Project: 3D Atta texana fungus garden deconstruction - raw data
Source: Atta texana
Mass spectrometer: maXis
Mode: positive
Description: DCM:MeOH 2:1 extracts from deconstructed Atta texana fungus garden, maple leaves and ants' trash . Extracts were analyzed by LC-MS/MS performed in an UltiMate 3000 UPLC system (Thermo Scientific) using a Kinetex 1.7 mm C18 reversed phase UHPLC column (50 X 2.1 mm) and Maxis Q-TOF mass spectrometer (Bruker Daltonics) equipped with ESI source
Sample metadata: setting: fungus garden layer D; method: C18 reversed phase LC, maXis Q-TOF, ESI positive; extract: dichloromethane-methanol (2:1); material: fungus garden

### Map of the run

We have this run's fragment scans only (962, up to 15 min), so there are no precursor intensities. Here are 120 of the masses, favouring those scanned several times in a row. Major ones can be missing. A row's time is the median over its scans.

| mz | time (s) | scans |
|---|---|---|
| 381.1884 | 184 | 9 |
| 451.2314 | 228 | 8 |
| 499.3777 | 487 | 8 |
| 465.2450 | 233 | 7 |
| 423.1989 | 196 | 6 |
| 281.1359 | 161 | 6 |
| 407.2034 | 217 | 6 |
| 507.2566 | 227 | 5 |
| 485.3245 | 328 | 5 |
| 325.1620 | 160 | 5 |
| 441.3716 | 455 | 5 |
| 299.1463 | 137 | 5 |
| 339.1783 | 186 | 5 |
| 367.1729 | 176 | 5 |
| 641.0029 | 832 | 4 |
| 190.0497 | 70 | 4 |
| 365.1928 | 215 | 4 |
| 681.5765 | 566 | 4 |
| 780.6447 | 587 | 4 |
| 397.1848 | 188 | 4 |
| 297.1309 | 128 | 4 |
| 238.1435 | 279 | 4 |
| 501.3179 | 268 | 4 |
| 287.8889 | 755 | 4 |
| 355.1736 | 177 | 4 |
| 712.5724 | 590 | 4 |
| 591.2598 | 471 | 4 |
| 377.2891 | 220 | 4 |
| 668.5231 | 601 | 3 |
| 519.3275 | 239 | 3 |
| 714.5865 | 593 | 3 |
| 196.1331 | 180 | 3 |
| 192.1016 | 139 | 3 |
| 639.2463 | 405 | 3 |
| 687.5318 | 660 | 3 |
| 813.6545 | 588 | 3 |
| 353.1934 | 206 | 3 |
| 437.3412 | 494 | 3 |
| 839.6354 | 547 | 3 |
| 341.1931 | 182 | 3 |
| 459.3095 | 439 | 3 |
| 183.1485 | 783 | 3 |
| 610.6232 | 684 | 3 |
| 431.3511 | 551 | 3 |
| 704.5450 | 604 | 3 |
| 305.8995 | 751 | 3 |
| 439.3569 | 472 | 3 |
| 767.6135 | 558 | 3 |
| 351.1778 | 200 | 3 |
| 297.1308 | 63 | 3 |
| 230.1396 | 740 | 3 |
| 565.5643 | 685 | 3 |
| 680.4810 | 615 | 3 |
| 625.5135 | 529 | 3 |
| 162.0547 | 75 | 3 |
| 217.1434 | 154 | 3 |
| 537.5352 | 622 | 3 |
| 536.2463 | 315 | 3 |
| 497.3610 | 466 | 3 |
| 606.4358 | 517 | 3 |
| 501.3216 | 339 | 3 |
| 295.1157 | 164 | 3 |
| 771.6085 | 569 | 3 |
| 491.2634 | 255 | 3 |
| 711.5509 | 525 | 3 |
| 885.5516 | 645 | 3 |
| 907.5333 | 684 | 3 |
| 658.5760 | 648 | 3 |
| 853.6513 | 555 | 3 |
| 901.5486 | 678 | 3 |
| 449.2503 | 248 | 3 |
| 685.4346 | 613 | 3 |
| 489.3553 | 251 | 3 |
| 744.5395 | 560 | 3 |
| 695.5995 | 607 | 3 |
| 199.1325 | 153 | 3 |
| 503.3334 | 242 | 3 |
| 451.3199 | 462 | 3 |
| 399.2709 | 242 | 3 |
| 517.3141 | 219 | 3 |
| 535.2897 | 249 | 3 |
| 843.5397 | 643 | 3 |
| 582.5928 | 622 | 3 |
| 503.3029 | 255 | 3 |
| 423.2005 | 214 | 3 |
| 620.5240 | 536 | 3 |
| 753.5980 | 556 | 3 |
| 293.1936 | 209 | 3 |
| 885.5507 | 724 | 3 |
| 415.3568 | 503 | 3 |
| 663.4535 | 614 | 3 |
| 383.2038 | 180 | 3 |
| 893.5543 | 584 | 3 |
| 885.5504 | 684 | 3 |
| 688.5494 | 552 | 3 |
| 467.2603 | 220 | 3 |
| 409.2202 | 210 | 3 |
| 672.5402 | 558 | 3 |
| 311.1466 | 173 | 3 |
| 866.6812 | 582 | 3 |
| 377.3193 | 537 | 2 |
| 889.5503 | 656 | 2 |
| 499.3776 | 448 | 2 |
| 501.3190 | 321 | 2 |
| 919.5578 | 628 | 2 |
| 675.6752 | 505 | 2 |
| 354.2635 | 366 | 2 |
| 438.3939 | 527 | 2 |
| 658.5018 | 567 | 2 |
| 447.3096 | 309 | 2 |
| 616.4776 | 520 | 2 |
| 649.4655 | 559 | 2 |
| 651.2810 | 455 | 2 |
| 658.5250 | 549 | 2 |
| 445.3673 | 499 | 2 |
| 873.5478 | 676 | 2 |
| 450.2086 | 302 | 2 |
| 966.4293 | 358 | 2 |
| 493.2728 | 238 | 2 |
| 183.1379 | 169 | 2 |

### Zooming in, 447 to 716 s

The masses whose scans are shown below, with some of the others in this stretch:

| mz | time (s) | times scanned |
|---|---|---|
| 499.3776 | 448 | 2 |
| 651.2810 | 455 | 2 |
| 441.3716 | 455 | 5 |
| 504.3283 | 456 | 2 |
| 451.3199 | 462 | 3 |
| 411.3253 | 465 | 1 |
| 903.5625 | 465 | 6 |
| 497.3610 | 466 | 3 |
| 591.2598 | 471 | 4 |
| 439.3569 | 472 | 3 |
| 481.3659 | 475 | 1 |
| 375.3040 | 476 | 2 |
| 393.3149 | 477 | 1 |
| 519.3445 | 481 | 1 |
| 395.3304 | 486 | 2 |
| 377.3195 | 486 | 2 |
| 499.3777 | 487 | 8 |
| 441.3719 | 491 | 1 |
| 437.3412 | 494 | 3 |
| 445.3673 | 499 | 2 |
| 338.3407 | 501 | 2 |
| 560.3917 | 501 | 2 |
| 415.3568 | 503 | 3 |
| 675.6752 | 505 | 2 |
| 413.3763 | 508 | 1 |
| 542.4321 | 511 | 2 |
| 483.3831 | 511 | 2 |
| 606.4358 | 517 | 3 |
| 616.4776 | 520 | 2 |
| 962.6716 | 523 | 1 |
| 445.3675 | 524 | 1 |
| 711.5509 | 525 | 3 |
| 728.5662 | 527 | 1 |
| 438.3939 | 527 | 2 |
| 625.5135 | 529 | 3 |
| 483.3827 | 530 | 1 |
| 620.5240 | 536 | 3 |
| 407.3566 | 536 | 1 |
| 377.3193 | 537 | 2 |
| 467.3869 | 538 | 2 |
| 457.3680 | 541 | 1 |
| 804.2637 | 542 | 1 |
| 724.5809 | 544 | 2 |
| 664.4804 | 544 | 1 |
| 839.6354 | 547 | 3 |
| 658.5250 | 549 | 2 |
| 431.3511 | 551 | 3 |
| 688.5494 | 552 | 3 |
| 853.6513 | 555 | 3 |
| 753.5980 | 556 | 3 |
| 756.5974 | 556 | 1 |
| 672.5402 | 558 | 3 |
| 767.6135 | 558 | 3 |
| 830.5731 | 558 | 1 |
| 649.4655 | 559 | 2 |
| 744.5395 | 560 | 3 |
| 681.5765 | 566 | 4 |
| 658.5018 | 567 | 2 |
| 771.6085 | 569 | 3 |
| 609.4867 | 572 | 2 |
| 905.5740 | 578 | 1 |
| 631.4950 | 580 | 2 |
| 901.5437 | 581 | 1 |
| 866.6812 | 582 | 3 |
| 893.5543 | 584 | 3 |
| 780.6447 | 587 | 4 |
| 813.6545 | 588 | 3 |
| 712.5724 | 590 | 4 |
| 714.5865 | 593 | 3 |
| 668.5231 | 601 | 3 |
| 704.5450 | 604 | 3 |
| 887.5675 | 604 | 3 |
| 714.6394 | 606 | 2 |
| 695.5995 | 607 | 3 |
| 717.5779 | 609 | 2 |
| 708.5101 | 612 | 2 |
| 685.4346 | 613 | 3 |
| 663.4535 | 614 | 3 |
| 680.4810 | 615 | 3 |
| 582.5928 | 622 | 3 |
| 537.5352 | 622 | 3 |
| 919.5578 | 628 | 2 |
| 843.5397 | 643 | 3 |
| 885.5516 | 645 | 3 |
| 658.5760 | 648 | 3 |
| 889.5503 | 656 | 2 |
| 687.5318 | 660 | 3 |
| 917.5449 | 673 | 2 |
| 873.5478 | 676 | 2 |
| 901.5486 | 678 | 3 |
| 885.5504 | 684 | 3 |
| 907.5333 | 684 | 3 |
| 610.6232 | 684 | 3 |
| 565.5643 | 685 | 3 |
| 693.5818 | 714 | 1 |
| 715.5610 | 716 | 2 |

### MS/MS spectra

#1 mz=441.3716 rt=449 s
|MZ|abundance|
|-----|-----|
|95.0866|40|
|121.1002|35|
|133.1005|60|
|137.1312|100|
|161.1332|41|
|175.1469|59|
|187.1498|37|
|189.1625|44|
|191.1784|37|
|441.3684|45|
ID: Ion formula C30H49O2+; adduct and structure open. This scan alone may not settle the call.

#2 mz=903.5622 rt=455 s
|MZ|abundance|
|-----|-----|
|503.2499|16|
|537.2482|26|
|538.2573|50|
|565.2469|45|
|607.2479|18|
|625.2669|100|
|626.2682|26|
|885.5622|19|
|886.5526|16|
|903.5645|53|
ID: C55H75N4O7+; most likely C55H74N4O7 as [M+H]+. No structure assigned. This scan alone may not settle the call. (p = 0.73).
Peaks:
m/z 903.5645 C55H75N4O7+ precursor
m/z 625.2669 C35H37N4O7+
m/z 565.2469 C33H33N4O5+
m/z 538.2573 C34H36NO5+
m/z 537.2482 C32H33N4O4+
m/z 503.2499 C25H35N4O7+
Ranked candidates for C55H74N4O7 [M+H]+:
C=Cc1c(C)c2cc3nc(c4c5nc(cc6[nH]c(cc1[nH]2)c(C)c6CC)C(C)=C5C(=O)OC4(O)C(=O)OC)C(CCC(=O)OCC=C(C)CCCC(C)CCCC(C)CCCC(C)C)C3C (0.38)
not listed (0.62)

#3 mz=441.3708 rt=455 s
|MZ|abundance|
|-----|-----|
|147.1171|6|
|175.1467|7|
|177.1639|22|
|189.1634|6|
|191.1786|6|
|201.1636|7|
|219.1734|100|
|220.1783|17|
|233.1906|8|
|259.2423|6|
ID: Ion formula C30H49O2+; adduct and structure open. (p = 0.99).
Peaks:
m/z 259.2423 C19H31+
m/z 233.1906 C16H25O+
m/z 219.1734 C15H23O+
m/z 201.1636 C15H21+
m/z 191.1786 C14H23+
m/z 189.1634 C14H21+
m/z 177.1639 C13H21+
m/z 147.1171 C11H15+

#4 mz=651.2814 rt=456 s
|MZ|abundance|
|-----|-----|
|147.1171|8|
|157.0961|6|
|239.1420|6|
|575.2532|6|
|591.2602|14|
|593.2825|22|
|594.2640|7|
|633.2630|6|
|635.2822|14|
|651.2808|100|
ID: Ion formula probably C37H39N4O7+. This scan alone may not settle the call.

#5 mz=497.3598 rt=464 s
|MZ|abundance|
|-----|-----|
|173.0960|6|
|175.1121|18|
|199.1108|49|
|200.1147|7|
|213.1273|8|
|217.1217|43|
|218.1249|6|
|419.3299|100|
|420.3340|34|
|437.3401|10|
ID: Ion formula C32H49O4+; adduct and structure open. (p = 1.00).
Peaks:
m/z 437.3401 C30H45O2+ loss of C2H4O2
m/z 419.3299 C30H43O+ loss of C2H6O3
m/z 217.1217 C14H17O2+
m/z 213.1273 C15H17O+
m/z 199.1108 C14H15O+
m/z 175.1121 C12H15O+
m/z 173.0960 C12H13O+

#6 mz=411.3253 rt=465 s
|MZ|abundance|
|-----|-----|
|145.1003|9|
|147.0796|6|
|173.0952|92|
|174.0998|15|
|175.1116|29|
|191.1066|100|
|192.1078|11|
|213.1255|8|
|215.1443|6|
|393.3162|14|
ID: Ion formula C28H43O2+; adduct and structure open. (p = 1.00).
Peaks:
m/z 393.3162 C28H41O+ loss of H2O
m/z 191.1066 C12H15O2+
m/z 175.1116 C12H15O+
m/z 173.0952 C12H13O+
m/z 147.0796 C10H11O+
m/z 145.1003 C11H13+

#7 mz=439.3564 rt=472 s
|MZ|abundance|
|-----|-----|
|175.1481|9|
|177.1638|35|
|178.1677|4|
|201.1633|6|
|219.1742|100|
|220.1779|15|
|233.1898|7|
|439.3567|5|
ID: C30H47O2+; most likely C30H46O2 as [M+H]+. No structure assigned. (p = 0.75).
Peaks:
m/z 439.3567 C30H47O2+ precursor
m/z 233.1898 C16H25O+
m/z 219.1742 C15H23O+
m/z 201.1633 C15H21+
m/z 177.1638 C13H21+
m/z 175.1481 C13H19+

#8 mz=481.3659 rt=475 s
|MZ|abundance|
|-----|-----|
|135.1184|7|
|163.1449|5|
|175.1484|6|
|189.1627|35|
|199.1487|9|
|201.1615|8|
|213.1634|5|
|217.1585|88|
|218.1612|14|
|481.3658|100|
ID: Ion formula C32H49O3+; adduct and structure open. (p = 0.93).
Peaks:
m/z 481.3658 C32H49O3+ precursor
m/z 217.1585 C15H21O+
m/z 213.1634 C16H21+
m/z 199.1487 C15H19+
m/z 189.1627 C14H21+
m/z 175.1484 C13H19+

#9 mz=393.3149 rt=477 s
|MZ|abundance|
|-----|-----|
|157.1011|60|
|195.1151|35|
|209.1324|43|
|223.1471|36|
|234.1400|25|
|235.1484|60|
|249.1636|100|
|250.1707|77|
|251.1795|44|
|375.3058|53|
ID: Ion formula probably C28H41O+. (p = 0.86).
Peaks:
m/z 375.3058 C28H39+ loss of H2O
m/z 251.1795 C19H23+
m/z 250.1707 C19H22+•
m/z 249.1636 C19H21+
m/z 235.1484 C18H19+
m/z 234.1400 C18H18+•
m/z 223.1471 C17H19+
m/z 209.1324 C16H17+
m/z 157.1011 C12H13+

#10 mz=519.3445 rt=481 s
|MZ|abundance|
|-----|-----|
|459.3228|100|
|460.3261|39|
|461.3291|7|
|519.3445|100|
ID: Ion formula C32H48NaO4+; adduct and structure open. Another ion of the same compound would help confirm this. (p = 0.96).
Peaks:
m/z 519.3445 C32H48NaO4+ precursor
m/z 459.3228 C30H44NaO2+ loss of C2H4O2

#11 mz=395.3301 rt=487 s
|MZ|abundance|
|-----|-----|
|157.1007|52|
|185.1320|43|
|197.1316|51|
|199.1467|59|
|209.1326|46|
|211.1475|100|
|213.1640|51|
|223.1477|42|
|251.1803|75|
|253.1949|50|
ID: Ion formula C28H43O+; adduct and structure open. (p = 1.00).
Peaks:
m/z 253.1949 C19H25+
m/z 251.1803 C19H23+
m/z 223.1477 C17H19+
m/z 213.1640 C16H21+
m/z 211.1475 C16H19+
m/z 209.1326 C16H17+
m/z 197.1316 C15H17+
m/z 185.1320 C14H17+
m/z 157.1007 C12H13+
Ranked candidates:
Cerevisterol, CC(C)C(C)C=CC(C)C1CCC2C3=CC(O)C4(O)CC(O)CCC4(C)C3CCC21C as [M+H-2H2O]+ (0.17)
ergosta-5,7,22,24(28)-tetraen-3beta-ol, C=C(C=CC(C)C1CCC2C3=CC=C4CC(O)CCC4(C)C3CCC21C)C(C)C as [M+H]+ (0.14)
2beta,3beta,12alpha-trihydroxyergosta-7,22-diene, CC(C)C(C)C=CC(C)C1CCC2C3=CCC4CC(O)C(O)CC4(C)C3CC(O)C21C as [M+H-2H2O]+ (0.06)
not listed (0.63)

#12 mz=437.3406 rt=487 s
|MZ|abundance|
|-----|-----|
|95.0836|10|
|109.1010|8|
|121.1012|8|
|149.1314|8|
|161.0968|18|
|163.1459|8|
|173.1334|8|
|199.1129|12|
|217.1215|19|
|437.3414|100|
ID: Ion formula C30H45O2+; adduct and structure open. (p = 1.00).
Peaks:
m/z 437.3414 C30H45O2+ precursor
m/z 217.1215 C14H17O2+
m/z 161.0968 C11H13O+
m/z 149.1314 C11H17+
m/z 121.1012 C9H13+
m/z 109.1010 C8H13+

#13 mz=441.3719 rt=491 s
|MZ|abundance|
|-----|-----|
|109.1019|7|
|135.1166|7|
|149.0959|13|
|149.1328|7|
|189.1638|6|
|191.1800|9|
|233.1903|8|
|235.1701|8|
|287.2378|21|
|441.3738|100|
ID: [M+H]+ of C30H48O2. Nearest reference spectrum 11-oxo-alpha-amyrin, CC1CCC2(C)CCC3(C)C(=CC(=O)C4C5(C)CCC(O)C(C)(C)C5CCC43C)C2C1C; the fit is partial, so an isomer is as likely.
Peaks:
m/z 441.3738 C30H49O2+ precursor
m/z 287.2378 C20H31O+
m/z 235.1701 C15H23O2+
m/z 233.1903 C16H25O+
m/z 191.1800 C14H23+
m/z 189.1638 C14H21+
m/z 149.1328 C11H17+
m/z 149.0959 C10H13O+
m/z 135.1166 C10H15+
m/z 109.1019 C8H13+

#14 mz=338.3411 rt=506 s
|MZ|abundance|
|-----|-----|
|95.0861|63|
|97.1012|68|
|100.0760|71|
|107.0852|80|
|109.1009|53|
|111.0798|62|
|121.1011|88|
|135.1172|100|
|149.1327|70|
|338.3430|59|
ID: [M+H]+ of C22H43NO. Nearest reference: FA 22:1 amide; the fit is partial.
Peaks:
m/z 338.3430 C22H44NO+ precursor
m/z 149.1327 C11H17+
m/z 135.1172 C10H15+
m/z 121.1011 C9H13+
m/z 109.1009 C8H13+
m/z 107.0852 C8H11+
m/z 100.0760 C5H10NO+
m/z 97.1012 C7H13+
m/z 95.0861 C7H11+

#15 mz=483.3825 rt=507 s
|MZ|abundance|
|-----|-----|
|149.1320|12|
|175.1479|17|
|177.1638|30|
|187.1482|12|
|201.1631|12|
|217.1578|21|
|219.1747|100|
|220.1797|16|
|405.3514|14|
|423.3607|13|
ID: C32H51O3+; most likely C32H50O3 as [M+H]+. No structure assigned. (p = 0.94).
Peaks:
m/z 423.3607 C30H47O+ loss of C2H4O2
m/z 405.3514 C30H45+ loss of C2H6O3
m/z 219.1747 C15H23O+
m/z 217.1578 C15H21O+
m/z 201.1631 C15H21+
m/z 187.1482 C14H19+
m/z 177.1638 C13H21+
m/z 175.1479 C13H19+
m/z 149.1320 C11H17+

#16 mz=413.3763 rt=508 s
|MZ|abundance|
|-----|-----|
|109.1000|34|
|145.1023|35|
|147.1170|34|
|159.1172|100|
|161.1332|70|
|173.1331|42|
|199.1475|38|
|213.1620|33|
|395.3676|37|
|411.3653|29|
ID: Ion formula C29H49O+; adduct and structure open. (p = 0.99).
Peaks:
m/z 395.3676 C29H47+ loss of H2O
m/z 199.1475 C15H19+
m/z 173.1331 C13H17+
m/z 161.1332 C12H17+
m/z 159.1172 C12H15+
m/z 147.1170 C11H15+

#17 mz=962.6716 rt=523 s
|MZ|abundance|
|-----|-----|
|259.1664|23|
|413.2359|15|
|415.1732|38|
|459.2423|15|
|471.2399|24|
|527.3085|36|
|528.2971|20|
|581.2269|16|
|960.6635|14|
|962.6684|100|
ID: No confident match or formula.

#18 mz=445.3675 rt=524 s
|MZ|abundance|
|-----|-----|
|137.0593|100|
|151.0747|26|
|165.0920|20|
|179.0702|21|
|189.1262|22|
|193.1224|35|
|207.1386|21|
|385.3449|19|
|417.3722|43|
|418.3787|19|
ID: Ion formula probably C29H49O3+. (p = 0.55).
Peaks:
m/z 417.3722 C28H49O2+ loss of CO
m/z 385.3449 C27H45O+ loss of C2H4O2
m/z 207.1386 C13H19O2+
m/z 193.1224 C12H17O2+
m/z 179.0702 C10H11O3+
m/z 151.0747 C9H11O2+
m/z 137.0593 C8H9O2+

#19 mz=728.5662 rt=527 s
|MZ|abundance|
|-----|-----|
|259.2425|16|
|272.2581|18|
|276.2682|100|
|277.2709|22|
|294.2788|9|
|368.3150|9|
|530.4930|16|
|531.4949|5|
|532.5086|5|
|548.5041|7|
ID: [M+H]+ of HexCer 35:2;O3, C41H77NO9. (p = 0.96).
Peaks:
m/z 548.5041 C35H66NO3+
m/z 532.5086 C35H66NO2+
m/z 530.4930 C35H64NO2+
m/z 368.3150 C22H42NO3+
m/z 294.2788 C19H36NO+
m/z 276.2682 C19H34N+
m/z 272.2581 C16H34NO2+
m/z 259.2425 C19H31+

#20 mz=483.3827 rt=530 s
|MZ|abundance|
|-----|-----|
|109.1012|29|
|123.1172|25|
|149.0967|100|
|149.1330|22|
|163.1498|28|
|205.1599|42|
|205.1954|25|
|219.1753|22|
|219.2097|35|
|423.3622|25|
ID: C32H51O3+; most likely C32H50O3 as [M+H]+. No structure assigned. (p = 0.99).
Peaks:
m/z 423.3622 C30H47O+ loss of C2H4O2
m/z 219.2097 C16H27+
m/z 219.1753 C15H23O+
m/z 205.1954 C15H25+
m/z 149.1330 C11H17+
m/z 149.0967 C10H13O+
m/z 123.1172 C9H15+
m/z 109.1012 C8H13+

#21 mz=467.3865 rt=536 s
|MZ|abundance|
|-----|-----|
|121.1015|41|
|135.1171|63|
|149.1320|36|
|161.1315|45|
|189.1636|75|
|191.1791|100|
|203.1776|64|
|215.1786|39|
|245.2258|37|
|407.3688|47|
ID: Ion formula C32H51O2+; adduct and structure open. (p = 1.00).
Peaks:
m/z 407.3688 C30H47+ loss of C2H4O2
m/z 245.2258 C18H29+
m/z 215.1786 C16H23+
m/z 191.1791 C14H23+
m/z 189.1636 C14H21+
m/z 161.1315 C12H17+
m/z 149.1320 C11H17+
m/z 135.1171 C10H15+
m/z 121.1015 C9H13+

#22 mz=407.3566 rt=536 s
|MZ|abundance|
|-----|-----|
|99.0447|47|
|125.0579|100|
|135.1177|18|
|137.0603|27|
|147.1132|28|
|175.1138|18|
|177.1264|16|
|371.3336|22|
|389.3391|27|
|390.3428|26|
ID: Small ions: 137.0603 C8H9O2+, 99.0447 C5H7O2+.

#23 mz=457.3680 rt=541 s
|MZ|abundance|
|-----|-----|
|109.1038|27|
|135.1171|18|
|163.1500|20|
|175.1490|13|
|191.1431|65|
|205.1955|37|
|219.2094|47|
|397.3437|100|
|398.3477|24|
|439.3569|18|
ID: Losses from the precursor: H2O to 439.3569. Small ions: 135.1171 C10H15+.

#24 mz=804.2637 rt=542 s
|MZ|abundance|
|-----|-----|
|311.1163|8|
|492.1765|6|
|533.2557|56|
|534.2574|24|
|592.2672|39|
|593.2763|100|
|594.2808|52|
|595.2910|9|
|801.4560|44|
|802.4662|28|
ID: Reads as siloxane background ion. This scan alone may not settle the call. (p = 0.93)

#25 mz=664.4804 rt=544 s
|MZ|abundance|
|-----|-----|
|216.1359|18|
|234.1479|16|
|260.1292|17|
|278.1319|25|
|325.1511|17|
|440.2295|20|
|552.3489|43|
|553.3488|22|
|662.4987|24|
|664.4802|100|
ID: No annotation.

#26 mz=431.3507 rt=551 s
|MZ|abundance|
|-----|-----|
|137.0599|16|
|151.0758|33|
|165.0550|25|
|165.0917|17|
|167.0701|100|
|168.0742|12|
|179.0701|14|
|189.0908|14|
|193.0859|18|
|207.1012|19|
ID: Ion formula probably C28H47O3+. (p = 0.72).
Peaks:
m/z 207.1012 C12H15O3+
m/z 193.0859 C11H13O3+
m/z 189.0908 C12H13O2+
m/z 179.0701 C10H11O3+
m/z 167.0701 C9H11O3+
m/z 165.0917 C10H13O2+
m/z 165.0550 C9H9O3+
m/z 151.0758 C9H11O2+
m/z 137.0599 C8H9O2+

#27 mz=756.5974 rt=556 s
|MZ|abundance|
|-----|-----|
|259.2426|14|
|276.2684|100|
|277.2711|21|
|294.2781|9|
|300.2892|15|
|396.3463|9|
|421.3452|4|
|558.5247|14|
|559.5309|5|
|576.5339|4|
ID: C43H82NO9+; most likely C43H81NO9 as [M+H]+. No structure assigned. (p = 0.98).
Peaks:
m/z 576.5339 C37H70NO3+
m/z 558.5247 C37H68NO2+
m/z 396.3463 C24H46NO3+
m/z 300.2892 C18H38NO2+
m/z 294.2781 C19H36NO+
m/z 276.2684 C19H34N+
m/z 259.2426 C19H31+

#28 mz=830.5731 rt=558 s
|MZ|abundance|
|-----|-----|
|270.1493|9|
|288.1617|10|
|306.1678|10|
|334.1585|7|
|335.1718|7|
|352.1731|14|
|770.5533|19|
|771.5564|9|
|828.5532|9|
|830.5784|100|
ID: Losses from the precursor: C2H4O2 to 770.5533.

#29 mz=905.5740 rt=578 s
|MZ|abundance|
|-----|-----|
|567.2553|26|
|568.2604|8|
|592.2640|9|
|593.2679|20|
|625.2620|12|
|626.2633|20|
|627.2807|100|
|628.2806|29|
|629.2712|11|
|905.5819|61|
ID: C55H75N4O7+; most likely C55H74N4O7 as [M+H]+. No structure assigned. What was isolated is the M+2 isotope of that ion. (p = 0.77)

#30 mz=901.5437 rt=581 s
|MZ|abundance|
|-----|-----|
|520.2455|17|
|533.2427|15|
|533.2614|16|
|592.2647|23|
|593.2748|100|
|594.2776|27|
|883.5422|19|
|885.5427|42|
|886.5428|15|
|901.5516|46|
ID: Ion formula probably C55H73N4O7+. (p = 0.59).
Peaks:
m/z 901.5516 C55H73N4O7+ precursor
m/z 593.2748 C35H37N4O5+
m/z 592.2647 C35H36N4O5+•
m/z 533.2614 C31H37N2O6+
m/z 533.2427 C34H33N2O4+

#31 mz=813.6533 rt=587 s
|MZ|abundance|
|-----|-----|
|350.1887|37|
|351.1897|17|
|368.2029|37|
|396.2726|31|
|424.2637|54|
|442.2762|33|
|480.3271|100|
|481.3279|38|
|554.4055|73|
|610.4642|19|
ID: Unknown.

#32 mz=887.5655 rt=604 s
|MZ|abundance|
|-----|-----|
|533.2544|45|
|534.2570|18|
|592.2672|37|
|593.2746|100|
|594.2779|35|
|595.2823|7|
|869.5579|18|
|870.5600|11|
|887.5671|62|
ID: C55H75N4O6+; most likely C55H74N4O6 as [M+H]+. No structure assigned. (p = 0.98). Likely class: Tetrapyrroles and derivatives.
Peaks:
m/z 887.5671 C55H75N4O6+ precursor
m/z 870.5600 C55H74N4O5+•
m/z 869.5579 C55H73N4O5+ loss of H2O
m/z 593.2746 C35H37N4O5+
m/z 592.2672 C37H38NO6+
m/z 533.2544 C33H33N4O3+

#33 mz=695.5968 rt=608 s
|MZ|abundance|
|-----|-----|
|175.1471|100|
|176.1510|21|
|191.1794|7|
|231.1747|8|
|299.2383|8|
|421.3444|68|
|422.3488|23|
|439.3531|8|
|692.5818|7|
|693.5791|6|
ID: Ion formula probably C46H79O4+. (p = 0.81).
Peaks:
m/z 421.3444 C30H45O+
m/z 299.2383 C21H31O+
m/z 231.1747 C16H23O+
m/z 191.1794 C14H23+
m/z 175.1471 C13H19+

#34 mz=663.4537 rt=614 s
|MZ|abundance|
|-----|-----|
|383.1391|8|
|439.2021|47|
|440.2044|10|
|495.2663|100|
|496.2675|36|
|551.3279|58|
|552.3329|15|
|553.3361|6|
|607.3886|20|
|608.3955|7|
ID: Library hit: Tris(2,4-di-tert-butylphenyl)phosphate; C42H63O4P; [M+H]+; CC(C)(C)c1ccc(OP(=O)(Oc2ccc(C(C)(C)C)cc2C(C)(C)C)Oc2ccc(C(C)(C)C)cc2C(C)(C)C)c(C(C)(C)C)c1.
Peaks:
m/z 607.3886 C38H56O4P+ loss of C4H8
m/z 551.3279 C34H48O4P+
m/z 495.2663 C30H40O4P+
m/z 439.2021 C26H32O4P+
m/z 383.1391 C22H24O4P+

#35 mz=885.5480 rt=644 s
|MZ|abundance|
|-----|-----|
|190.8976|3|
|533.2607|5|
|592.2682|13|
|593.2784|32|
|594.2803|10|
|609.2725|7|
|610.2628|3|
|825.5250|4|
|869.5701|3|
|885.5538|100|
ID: Ion formula probably C55H73N4O6+. (p = 0.77). Likely class: Tetrapyrroles and derivatives. This scan alone may not settle the call.
Peaks:
m/z 885.5538 C55H73N4O6+ precursor
m/z 609.2725 C35H37N4O6+
m/z 593.2784 C35H37N4O5+
m/z 592.2682 C37H38NO6+
Ranked candidates for C55H72N4O6 [M+H]+:
CC=C1c2cc3[nH]c4c(c3C)C(=O)C(C(=O)OC)=c4c3nc(cc4[nH]c(cc(n2)C1C)c(=C(C)O)c4C)C(C)C3CCC(=O)OCC=C(C)CCCC(C)CCCC(C)CCC=C(C)C (0.13)
CCC1c2cc3[nH]c4c(c3C)C(=O)C(C(=O)OC)=c4c3nc(cc4[nH]c(cc(n2)C1C)c(=C(C)O)c4C)C(C)C3CCC(=O)OCC=C(C)CCCC(C)CCC=C(C)CCC=C(C)C (0.09)
CC=C1c2cc3[nH]c4c(c5nc(cc6[nH]c(cc(n2)C1C)c(C(C)=O)c6C)C(C)C5CCC(=O)OCC=C(C)CCCC(C)CCCC(C)CCC=C(C)C)C(C(=O)OC)=C(O)c4c3C (0.09)
Pheophytin-b, C=Cc1c(C)c2cc3nc(c4c5[nH]c(cc6nc(cc1[nH]2)C(C=O)=C6CC)c(C)c5C(=O)C4C(=O)OC)C(CCC(=O)OCC=C(C)CCCC(C)CCCC(C)CCCC(C)C)C3C (0.04)
not listed (0.65)

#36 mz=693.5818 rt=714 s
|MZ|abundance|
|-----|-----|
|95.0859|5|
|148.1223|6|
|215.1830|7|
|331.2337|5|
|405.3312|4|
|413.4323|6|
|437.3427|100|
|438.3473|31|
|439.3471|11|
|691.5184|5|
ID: Ion formula probably C46H77O4+. This scan alone may not settle the call. (p = 0.79).
Peaks:
m/z 437.3427 C30H45O2+
m/z 95.0859 C7H11+

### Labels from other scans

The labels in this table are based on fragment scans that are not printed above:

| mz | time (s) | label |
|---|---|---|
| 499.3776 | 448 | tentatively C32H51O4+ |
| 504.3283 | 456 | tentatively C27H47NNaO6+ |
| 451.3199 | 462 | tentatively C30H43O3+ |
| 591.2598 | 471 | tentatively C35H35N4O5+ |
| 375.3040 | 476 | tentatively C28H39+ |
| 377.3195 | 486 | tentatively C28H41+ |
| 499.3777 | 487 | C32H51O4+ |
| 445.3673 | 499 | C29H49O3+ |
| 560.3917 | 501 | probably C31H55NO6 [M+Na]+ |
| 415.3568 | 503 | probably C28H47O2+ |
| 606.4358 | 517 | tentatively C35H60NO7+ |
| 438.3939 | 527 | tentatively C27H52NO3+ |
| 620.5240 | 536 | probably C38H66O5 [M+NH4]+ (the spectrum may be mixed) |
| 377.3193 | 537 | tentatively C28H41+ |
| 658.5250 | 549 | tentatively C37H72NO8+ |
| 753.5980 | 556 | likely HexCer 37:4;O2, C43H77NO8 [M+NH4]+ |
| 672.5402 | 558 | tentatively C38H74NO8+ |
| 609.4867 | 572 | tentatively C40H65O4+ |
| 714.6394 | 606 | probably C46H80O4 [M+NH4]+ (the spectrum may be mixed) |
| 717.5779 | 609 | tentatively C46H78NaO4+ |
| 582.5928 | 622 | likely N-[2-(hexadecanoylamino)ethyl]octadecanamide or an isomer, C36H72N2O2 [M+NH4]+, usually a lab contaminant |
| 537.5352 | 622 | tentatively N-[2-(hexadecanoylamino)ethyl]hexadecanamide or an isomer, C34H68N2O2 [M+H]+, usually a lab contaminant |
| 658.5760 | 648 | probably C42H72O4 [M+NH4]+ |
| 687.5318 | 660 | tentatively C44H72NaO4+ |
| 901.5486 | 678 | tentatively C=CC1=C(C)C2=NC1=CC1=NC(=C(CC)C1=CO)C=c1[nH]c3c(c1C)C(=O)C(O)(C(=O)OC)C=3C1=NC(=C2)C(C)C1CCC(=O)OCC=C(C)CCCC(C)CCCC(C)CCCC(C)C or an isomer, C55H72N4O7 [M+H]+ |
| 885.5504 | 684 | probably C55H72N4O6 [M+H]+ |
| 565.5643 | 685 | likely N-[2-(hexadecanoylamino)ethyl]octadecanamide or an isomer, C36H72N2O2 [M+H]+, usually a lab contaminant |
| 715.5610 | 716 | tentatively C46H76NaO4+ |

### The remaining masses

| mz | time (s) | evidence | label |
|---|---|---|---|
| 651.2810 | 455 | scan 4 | tentatively C37H39N4O7+ |
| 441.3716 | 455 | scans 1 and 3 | probably C30H49O2+ |
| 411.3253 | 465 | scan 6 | C28H43O2+ |
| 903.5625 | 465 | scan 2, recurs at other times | probably C55H74N4O7 [M+H]+ (perhaps background, or a peak's tail) |
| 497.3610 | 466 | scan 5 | C32H49O4+ |
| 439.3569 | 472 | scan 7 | probably C30H46O2 [M+H]+ |
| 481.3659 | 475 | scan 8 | C32H49O3+ |
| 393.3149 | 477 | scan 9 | tentatively C28H41O+ |
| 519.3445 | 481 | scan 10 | probably C32H48NaO4+ |
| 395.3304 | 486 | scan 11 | C28H43O+ |
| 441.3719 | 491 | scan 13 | tentatively 11-oxo-alpha-amyrin or an isomer, C30H48O2 [M+H]+ |
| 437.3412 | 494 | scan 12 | C30H45O2+ |
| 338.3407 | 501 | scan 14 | tentatively FA 22:1 amide or an isomer, C22H43NO [M+H]+, usually a lab contaminant |
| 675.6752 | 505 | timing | probably [2M+H]+ of the molecule that gives 338.3407 (tentatively FA 22:1 amide or an isomer), usually a lab contaminant |
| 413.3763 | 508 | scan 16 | C29H49O+ |
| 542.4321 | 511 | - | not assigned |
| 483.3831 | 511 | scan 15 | probably C32H50O3 [M+H]+ |
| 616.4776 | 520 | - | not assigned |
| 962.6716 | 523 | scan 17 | not assigned |
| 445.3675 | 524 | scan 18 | tentatively C29H49O3+ |
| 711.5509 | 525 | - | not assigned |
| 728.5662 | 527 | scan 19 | HexCer 35:2;O3, C41H77NO9 [M+H]+ |
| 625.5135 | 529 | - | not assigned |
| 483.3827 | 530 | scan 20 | probably C32H50O3 [M+H]+ |
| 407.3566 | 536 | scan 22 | not assigned |
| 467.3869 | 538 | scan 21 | C32H51O2+ |
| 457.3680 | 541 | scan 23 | not assigned |
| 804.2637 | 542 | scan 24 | probably a siloxane background ion |
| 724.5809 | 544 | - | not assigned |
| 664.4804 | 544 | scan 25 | not assigned |
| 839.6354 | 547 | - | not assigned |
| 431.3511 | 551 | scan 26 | tentatively C28H47O3+ |
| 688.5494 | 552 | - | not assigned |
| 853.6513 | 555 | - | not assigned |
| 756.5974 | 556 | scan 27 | probably C43H81NO9 [M+H]+ |
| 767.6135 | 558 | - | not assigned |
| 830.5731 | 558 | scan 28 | not assigned |
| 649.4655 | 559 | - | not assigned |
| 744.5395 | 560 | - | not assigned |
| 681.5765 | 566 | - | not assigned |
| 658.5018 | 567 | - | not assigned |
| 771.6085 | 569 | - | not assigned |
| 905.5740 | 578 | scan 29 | perhaps an isotope peak of C55H75N4O7+ |
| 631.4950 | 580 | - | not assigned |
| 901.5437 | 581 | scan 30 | tentatively C55H73N4O7+ |
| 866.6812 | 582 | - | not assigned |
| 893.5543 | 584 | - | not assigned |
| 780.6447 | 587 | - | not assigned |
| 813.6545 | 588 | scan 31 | not assigned |
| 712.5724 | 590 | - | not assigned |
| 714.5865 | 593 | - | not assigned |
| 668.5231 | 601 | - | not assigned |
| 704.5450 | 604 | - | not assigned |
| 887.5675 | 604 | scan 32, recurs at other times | probably C55H74N4O6 [M+H]+ (perhaps background, or a peak's tail) |
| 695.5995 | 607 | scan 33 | tentatively C46H79O4+ |
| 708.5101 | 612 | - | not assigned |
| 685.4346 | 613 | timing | probably [M+Na]+ of the molecule that gives 663.4535 (putatively Tris(2,4-di-tert-butylphenyl)phosphate), usually a lab contaminant |
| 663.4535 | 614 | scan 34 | putatively Tris(2,4-di-tert-butylphenyl)phosphate, C42H63O4P [M+H]+, usually a lab contaminant |
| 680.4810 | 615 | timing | probably [M+NH4]+ of the molecule that gives 663.4535 (putatively Tris(2,4-di-tert-butylphenyl)phosphate), usually a lab contaminant |
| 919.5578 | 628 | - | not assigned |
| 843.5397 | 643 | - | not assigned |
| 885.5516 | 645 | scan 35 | tentatively C55H73N4O6+ |
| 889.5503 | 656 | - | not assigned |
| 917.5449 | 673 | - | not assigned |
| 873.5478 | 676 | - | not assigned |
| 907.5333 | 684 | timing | probably [M+Na]+ of the molecule that gives 885.5504 (C55H72N4O6) |
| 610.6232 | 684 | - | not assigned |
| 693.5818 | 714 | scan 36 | tentatively C46H77O4+ |

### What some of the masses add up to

- At 501 s, 2 masses probably come from one molecule, tentatively FA 22:1 amide or an isomer (C22H43NO), usually a lab contaminant: 338.3407 [M+H]+ and 675.6752 [2M+H]+.
- At 614 s, 3 masses probably come from one molecule, putatively Tris(2,4-di-tert-butylphenyl)phosphate (C42H63O4P), usually a lab contaminant: 663.4535 [M+H]+, 685.4346 [M+Na]+ and 680.4810 [M+NH4]+.
- At 684 s, 2 masses probably come from one molecule, C55H72N4O6: 885.5504 [M+H]+ and 907.5333 [M+Na]+.